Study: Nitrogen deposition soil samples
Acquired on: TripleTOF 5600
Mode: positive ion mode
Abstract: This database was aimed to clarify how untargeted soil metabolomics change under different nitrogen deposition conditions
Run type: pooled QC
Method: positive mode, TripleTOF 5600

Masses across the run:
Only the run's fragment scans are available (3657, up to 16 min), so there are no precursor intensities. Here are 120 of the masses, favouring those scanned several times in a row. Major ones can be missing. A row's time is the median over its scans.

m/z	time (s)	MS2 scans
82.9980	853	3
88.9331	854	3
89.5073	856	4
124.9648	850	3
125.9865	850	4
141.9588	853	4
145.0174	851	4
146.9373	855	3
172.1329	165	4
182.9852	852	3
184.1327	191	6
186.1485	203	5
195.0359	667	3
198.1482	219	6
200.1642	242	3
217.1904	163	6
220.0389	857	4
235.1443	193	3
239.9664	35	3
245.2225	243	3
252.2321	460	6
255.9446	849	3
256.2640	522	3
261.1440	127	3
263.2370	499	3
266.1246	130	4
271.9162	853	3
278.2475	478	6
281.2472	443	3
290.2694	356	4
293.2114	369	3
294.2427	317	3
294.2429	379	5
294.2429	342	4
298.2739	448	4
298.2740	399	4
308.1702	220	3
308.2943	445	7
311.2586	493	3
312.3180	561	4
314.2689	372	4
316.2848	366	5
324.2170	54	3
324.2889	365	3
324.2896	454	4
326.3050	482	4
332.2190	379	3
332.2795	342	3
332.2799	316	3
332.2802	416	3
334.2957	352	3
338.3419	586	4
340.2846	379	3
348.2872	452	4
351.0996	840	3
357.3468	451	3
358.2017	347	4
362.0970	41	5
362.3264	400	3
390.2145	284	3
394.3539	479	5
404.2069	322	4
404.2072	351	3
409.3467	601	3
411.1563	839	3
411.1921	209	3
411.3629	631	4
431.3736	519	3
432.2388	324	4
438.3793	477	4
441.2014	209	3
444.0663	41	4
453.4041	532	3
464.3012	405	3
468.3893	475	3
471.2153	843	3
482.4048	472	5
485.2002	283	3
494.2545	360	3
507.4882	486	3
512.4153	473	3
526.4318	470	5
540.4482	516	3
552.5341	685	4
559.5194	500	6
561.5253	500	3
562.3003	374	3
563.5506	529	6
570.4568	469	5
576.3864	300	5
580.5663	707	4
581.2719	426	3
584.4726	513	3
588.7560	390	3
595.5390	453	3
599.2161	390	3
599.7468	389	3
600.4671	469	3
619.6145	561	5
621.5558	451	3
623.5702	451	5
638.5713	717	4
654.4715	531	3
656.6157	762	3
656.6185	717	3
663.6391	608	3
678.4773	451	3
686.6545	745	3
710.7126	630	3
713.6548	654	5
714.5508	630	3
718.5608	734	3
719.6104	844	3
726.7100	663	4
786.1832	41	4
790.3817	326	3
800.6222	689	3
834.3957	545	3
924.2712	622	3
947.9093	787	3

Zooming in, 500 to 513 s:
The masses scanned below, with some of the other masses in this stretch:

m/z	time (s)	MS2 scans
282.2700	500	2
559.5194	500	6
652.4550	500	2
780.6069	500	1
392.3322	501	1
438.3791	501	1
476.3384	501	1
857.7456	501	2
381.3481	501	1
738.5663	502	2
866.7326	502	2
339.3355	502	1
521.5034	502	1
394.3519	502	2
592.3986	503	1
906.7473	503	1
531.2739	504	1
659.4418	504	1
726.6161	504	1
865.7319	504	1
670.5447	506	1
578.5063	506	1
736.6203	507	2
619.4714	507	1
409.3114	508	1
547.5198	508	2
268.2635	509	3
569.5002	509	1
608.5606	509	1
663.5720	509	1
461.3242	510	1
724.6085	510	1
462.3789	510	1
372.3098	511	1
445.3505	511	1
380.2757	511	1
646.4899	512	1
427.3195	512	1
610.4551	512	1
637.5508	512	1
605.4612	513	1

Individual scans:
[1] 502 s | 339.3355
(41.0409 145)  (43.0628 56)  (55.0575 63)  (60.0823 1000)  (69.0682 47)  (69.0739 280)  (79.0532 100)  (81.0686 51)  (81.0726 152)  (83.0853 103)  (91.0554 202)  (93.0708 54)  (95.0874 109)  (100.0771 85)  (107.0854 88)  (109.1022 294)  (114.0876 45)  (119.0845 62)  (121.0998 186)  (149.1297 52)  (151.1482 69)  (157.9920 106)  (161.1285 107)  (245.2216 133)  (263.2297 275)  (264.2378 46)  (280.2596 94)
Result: Ion formula probably C21H43N2O+. This scan alone may not settle the call. Much of the strong signal is not assigned to this ion.

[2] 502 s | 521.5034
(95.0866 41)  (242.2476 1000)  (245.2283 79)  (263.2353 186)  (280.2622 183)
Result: Candidate ion formulas, none certain: C33H65N2O2+, score 0.51. If C33H65N2O2+: fragment formulas: 280.2622 C18H34NO+, 263.2353 C18H31O+, 245.2283 C18H29+, 242.2476 C15H32NO+, 95.0866 C7H11+.

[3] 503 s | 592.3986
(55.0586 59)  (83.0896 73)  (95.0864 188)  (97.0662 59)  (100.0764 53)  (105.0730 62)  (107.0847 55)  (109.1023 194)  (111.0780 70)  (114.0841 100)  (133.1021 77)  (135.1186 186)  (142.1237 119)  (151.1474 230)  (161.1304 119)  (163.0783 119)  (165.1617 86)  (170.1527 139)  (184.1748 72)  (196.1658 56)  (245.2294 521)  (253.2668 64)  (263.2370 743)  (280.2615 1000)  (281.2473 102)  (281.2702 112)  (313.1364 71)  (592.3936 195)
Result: By mass alone: 142.1237 C8H16NO+, 133.1021 C10H13+, 109.1023 C8H13+, 100.0764 C5H10NO+, 95.0864 C7H11+.

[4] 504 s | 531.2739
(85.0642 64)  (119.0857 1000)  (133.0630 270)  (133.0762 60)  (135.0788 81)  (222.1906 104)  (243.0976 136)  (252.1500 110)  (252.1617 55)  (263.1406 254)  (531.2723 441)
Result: By mass alone: 133.0762 C8H9N2+, 119.0857 C9H11+.

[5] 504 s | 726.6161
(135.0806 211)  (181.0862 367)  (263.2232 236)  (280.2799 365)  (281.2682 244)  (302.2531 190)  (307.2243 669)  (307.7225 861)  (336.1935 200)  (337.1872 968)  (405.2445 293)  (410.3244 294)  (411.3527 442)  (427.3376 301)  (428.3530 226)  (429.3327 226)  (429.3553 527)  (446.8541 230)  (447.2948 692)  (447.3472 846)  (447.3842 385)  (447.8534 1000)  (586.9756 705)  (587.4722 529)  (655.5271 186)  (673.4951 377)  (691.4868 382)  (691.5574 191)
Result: Not annotated.

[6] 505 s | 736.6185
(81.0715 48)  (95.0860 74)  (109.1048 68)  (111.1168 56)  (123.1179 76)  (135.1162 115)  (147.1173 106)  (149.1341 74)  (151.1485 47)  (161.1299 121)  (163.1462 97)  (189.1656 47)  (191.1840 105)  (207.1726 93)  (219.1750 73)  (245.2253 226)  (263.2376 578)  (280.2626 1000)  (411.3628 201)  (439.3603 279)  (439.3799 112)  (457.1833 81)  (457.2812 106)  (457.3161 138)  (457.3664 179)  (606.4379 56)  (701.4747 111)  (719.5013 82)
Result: By mass alone: 147.1173 C11H15+, 123.1179 C9H15+, 111.1168 C8H15+, 95.0860 C7H11+.

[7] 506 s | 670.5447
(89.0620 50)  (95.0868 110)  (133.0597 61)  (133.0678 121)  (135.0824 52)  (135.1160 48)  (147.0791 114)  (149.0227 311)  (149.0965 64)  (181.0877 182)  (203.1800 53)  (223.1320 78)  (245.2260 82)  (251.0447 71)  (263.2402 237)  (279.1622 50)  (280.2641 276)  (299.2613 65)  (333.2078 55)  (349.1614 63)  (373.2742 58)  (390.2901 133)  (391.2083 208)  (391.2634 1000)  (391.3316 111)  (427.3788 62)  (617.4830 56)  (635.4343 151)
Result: Ion formula probably C35H76NO10+. The call may need more than this one scan.

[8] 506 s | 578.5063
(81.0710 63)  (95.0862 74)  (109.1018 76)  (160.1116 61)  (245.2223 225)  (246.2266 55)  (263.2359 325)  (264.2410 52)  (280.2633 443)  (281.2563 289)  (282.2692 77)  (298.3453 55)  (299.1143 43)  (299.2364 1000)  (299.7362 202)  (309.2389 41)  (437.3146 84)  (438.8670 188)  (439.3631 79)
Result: By mass alone: 160.1116 C11H14N+, 109.1018 C8H13+, 95.0862 C7H11+, 81.0710 C6H9+.

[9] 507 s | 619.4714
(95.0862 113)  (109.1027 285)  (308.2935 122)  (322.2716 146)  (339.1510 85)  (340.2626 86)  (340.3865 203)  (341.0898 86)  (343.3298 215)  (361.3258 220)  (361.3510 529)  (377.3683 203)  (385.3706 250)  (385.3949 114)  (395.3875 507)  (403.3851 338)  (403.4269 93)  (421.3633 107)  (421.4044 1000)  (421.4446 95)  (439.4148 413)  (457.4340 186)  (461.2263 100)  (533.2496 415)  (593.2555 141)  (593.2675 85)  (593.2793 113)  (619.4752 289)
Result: By mass alone: 95.0862 C7H11+.

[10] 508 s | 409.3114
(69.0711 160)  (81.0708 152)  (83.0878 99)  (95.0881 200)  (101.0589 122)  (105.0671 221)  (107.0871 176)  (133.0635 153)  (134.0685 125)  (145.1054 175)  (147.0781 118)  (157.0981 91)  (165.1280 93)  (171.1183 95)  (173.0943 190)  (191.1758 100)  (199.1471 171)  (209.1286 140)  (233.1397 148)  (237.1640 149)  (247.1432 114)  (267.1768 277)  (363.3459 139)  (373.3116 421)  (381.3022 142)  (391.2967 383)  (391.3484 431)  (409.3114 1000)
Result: By mass alone: 165.1280 C11H17O+, 81.0708 C6H9+.

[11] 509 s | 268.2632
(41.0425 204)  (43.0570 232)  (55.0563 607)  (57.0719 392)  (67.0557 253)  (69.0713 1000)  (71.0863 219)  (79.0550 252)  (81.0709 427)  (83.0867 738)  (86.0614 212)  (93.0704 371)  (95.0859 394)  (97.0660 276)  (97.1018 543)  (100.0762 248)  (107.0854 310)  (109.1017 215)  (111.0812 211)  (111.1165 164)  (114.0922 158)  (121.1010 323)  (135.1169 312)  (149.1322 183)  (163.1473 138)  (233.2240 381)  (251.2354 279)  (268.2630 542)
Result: Composition C17H34NO+; not identified further. Confidence 1.00.
Peak assignments:
268.2630 = C17H34NO+ (precursor)
251.2354 = C17H31O+ (NH3 lost)
135.1169 = C10H15+
121.1010 = C9H13+
114.0922 = C6H12NO+ (C11H22 lost)
111.1165 = C8H15+ (C9H19NO lost)
111.0812 = C7H11O+ (C10H23N lost)
109.1017 = C8H13+ (C9H21NO lost)
107.0854 = C8H11+
100.0762 = C5H10NO+ (C12H24 lost)
97.1018 = C7H13+ (C10H21NO lost)
95.0859 = C7H11+ (C10H23NO lost)
93.0704 = C7H9+
83.0867 = C6H11+ (C11H23NO lost)
81.0709 = C6H9+ (C11H25NO lost)
79.0550 = C6H7+
71.0863 = C5H11+ (C12H23NO lost)

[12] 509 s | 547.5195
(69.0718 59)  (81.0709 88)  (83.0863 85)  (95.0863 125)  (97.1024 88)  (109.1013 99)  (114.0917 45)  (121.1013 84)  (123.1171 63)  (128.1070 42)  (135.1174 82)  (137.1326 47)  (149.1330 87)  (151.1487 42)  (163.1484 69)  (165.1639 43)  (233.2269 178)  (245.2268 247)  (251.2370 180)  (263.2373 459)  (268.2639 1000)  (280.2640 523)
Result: Candidate ion formulas, none certain: C35H67N2O2+, score 0.58. If C35H67N2O2+: assigned product ions: 280.2640 C18H34NO+, 268.2639 C17H34NO+, 263.2373 C18H31O+, 251.2370 C17H31O+, 245.2268 C18H29+, 233.2269 C17H29+, 165.1639 C12H21+, 163.1484 C12H19+, 151.1487 C11H19+, 149.1330 C11H17+, 137.1326 C10H17+, 135.1174 C10H15+, 128.1070 C7H14NO+, 123.1171 C9H15+, 121.1013 C9H13+, 114.0917 C6H12NO+, 109.1013 C8H13+, 97.1024 C7H13+, 95.0863 C7H11+, 83.0863 C6H11+, 81.0709 C6H9+.

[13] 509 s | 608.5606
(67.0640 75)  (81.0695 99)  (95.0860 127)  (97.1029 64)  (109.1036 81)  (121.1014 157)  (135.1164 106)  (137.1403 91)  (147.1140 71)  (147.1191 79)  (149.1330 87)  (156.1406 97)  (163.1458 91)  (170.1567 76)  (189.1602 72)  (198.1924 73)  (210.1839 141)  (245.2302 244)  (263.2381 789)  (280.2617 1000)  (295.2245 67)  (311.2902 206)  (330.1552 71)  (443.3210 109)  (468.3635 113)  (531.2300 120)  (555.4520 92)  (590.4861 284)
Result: Candidate ion formulas, none certain: C38H74NO4+, score 0.71. If C38H74NO4+: assigned product ions: 280.2617 C18H34NO+, 263.2381 C18H31O+, 149.1330 C11H17+, 135.1164 C10H15+, 121.1014 C9H13+, 95.0860 C7H11+, 81.0695 C6H9+.

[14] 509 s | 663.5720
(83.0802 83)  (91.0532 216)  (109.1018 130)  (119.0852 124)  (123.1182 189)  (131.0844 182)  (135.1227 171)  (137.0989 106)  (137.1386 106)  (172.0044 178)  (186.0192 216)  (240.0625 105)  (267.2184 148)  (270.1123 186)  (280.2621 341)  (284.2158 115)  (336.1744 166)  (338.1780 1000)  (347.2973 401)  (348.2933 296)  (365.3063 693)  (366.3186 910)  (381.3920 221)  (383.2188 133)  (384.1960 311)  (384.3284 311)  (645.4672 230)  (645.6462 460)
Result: By mass alone: 119.0852 C9H11+, 109.1018 C8H13+.

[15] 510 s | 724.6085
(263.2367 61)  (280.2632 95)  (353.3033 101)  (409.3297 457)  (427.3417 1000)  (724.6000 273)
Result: Candidate ion formulas, none certain: C43H82NO7+, score 0.76. Top candidate: [M+H]+ of C43H81NO7. If C43H82NO7+: assigned product ions: 427.3417 C25H47O5+, 409.3297 C25H45O4+, 353.3033 C22H41O3+, 280.2632 C18H34NO+, 263.2367 C18H31O+.

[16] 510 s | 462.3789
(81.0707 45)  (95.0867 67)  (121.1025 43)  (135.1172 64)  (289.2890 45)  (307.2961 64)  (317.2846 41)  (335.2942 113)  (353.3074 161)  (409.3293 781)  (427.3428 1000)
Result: Probably MG 22:1;O2, C25H48O6, as [M+NH4]+. Confidence 0.75.
Peak assignments:
427.3428 = C25H47O5+ (H2O + NH3 lost)
409.3293 = C25H45O4+ (2 H2O + NH3 lost)
353.3074 = C22H41O3+
335.2942 = C22H39O2+
317.2846 = C22H37O+
135.1172 = C10H15+
95.0867 = C7H11+
81.0707 = C6H9+

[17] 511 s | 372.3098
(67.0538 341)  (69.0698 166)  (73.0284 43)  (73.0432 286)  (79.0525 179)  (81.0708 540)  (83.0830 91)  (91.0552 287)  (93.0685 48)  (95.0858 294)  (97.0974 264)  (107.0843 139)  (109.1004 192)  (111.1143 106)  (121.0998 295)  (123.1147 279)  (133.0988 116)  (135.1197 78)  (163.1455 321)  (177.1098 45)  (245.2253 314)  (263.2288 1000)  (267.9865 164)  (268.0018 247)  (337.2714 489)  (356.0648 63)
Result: Composition C21H42NO4+; not identified further.

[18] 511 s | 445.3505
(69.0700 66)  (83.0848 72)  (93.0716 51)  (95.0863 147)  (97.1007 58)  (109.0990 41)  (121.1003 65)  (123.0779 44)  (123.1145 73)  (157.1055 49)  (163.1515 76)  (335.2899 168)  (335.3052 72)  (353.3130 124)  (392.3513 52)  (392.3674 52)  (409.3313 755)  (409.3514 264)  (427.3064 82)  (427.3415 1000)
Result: Comes out with scan 16, and together they fit one molecule, C25H48O6, as [M+NH4]+ there and [M+H]+ here. A weak lead: MG 22:1;O2, C25H48O6, [M+H]+. This scan alone may not settle the call. Confidence 0.53.
Peak assignments:
427.3415 = C25H47O5+ (H2O lost)
409.3313 = C25H45O4+ (2 H2O lost)
121.1003 = C9H13+
97.1007 = C7H13+
95.0863 = C7H11+
83.0848 = C6H11+
69.0700 = C5H9+

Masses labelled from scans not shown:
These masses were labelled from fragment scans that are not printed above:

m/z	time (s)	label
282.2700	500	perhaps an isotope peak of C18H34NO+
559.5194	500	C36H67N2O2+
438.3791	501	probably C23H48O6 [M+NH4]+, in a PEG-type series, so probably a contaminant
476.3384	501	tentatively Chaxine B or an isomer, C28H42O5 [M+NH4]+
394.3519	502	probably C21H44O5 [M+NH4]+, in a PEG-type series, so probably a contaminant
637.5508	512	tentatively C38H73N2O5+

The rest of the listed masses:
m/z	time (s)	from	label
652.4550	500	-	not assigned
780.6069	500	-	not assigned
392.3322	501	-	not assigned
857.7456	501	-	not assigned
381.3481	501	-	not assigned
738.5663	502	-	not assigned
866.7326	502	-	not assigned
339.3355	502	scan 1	tentatively C21H43N2O+ (the spectrum may be mixed)
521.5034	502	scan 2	not assigned
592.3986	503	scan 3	not assigned
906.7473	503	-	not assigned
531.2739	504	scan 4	not assigned
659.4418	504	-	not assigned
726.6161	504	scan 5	not assigned
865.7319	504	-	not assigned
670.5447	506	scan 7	tentatively C35H76NO10+
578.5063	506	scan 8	not assigned
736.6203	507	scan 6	not assigned
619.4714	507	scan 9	not assigned
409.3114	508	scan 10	not assigned
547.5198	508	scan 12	not assigned
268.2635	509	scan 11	C17H34NO+
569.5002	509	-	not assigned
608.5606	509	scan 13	not assigned
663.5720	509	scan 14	not assigned
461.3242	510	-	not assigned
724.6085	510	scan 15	not assigned
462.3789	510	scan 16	likely MG 22:1;O2, C25H48O6 [M+NH4]+
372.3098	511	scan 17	probably C21H42NO4+
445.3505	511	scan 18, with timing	probably [M+H]+ of the molecule that gives 462.3789 (likely MG 22:1;O2)
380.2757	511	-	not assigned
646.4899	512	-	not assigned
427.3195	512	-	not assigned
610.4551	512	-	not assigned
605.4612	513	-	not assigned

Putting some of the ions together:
- At 510 s, 2 masses probably come from one molecule, likely MG 22:1;O2 (C25H48O6): 462.3789 [M+NH4]+ and 445.3505 [M+H]+.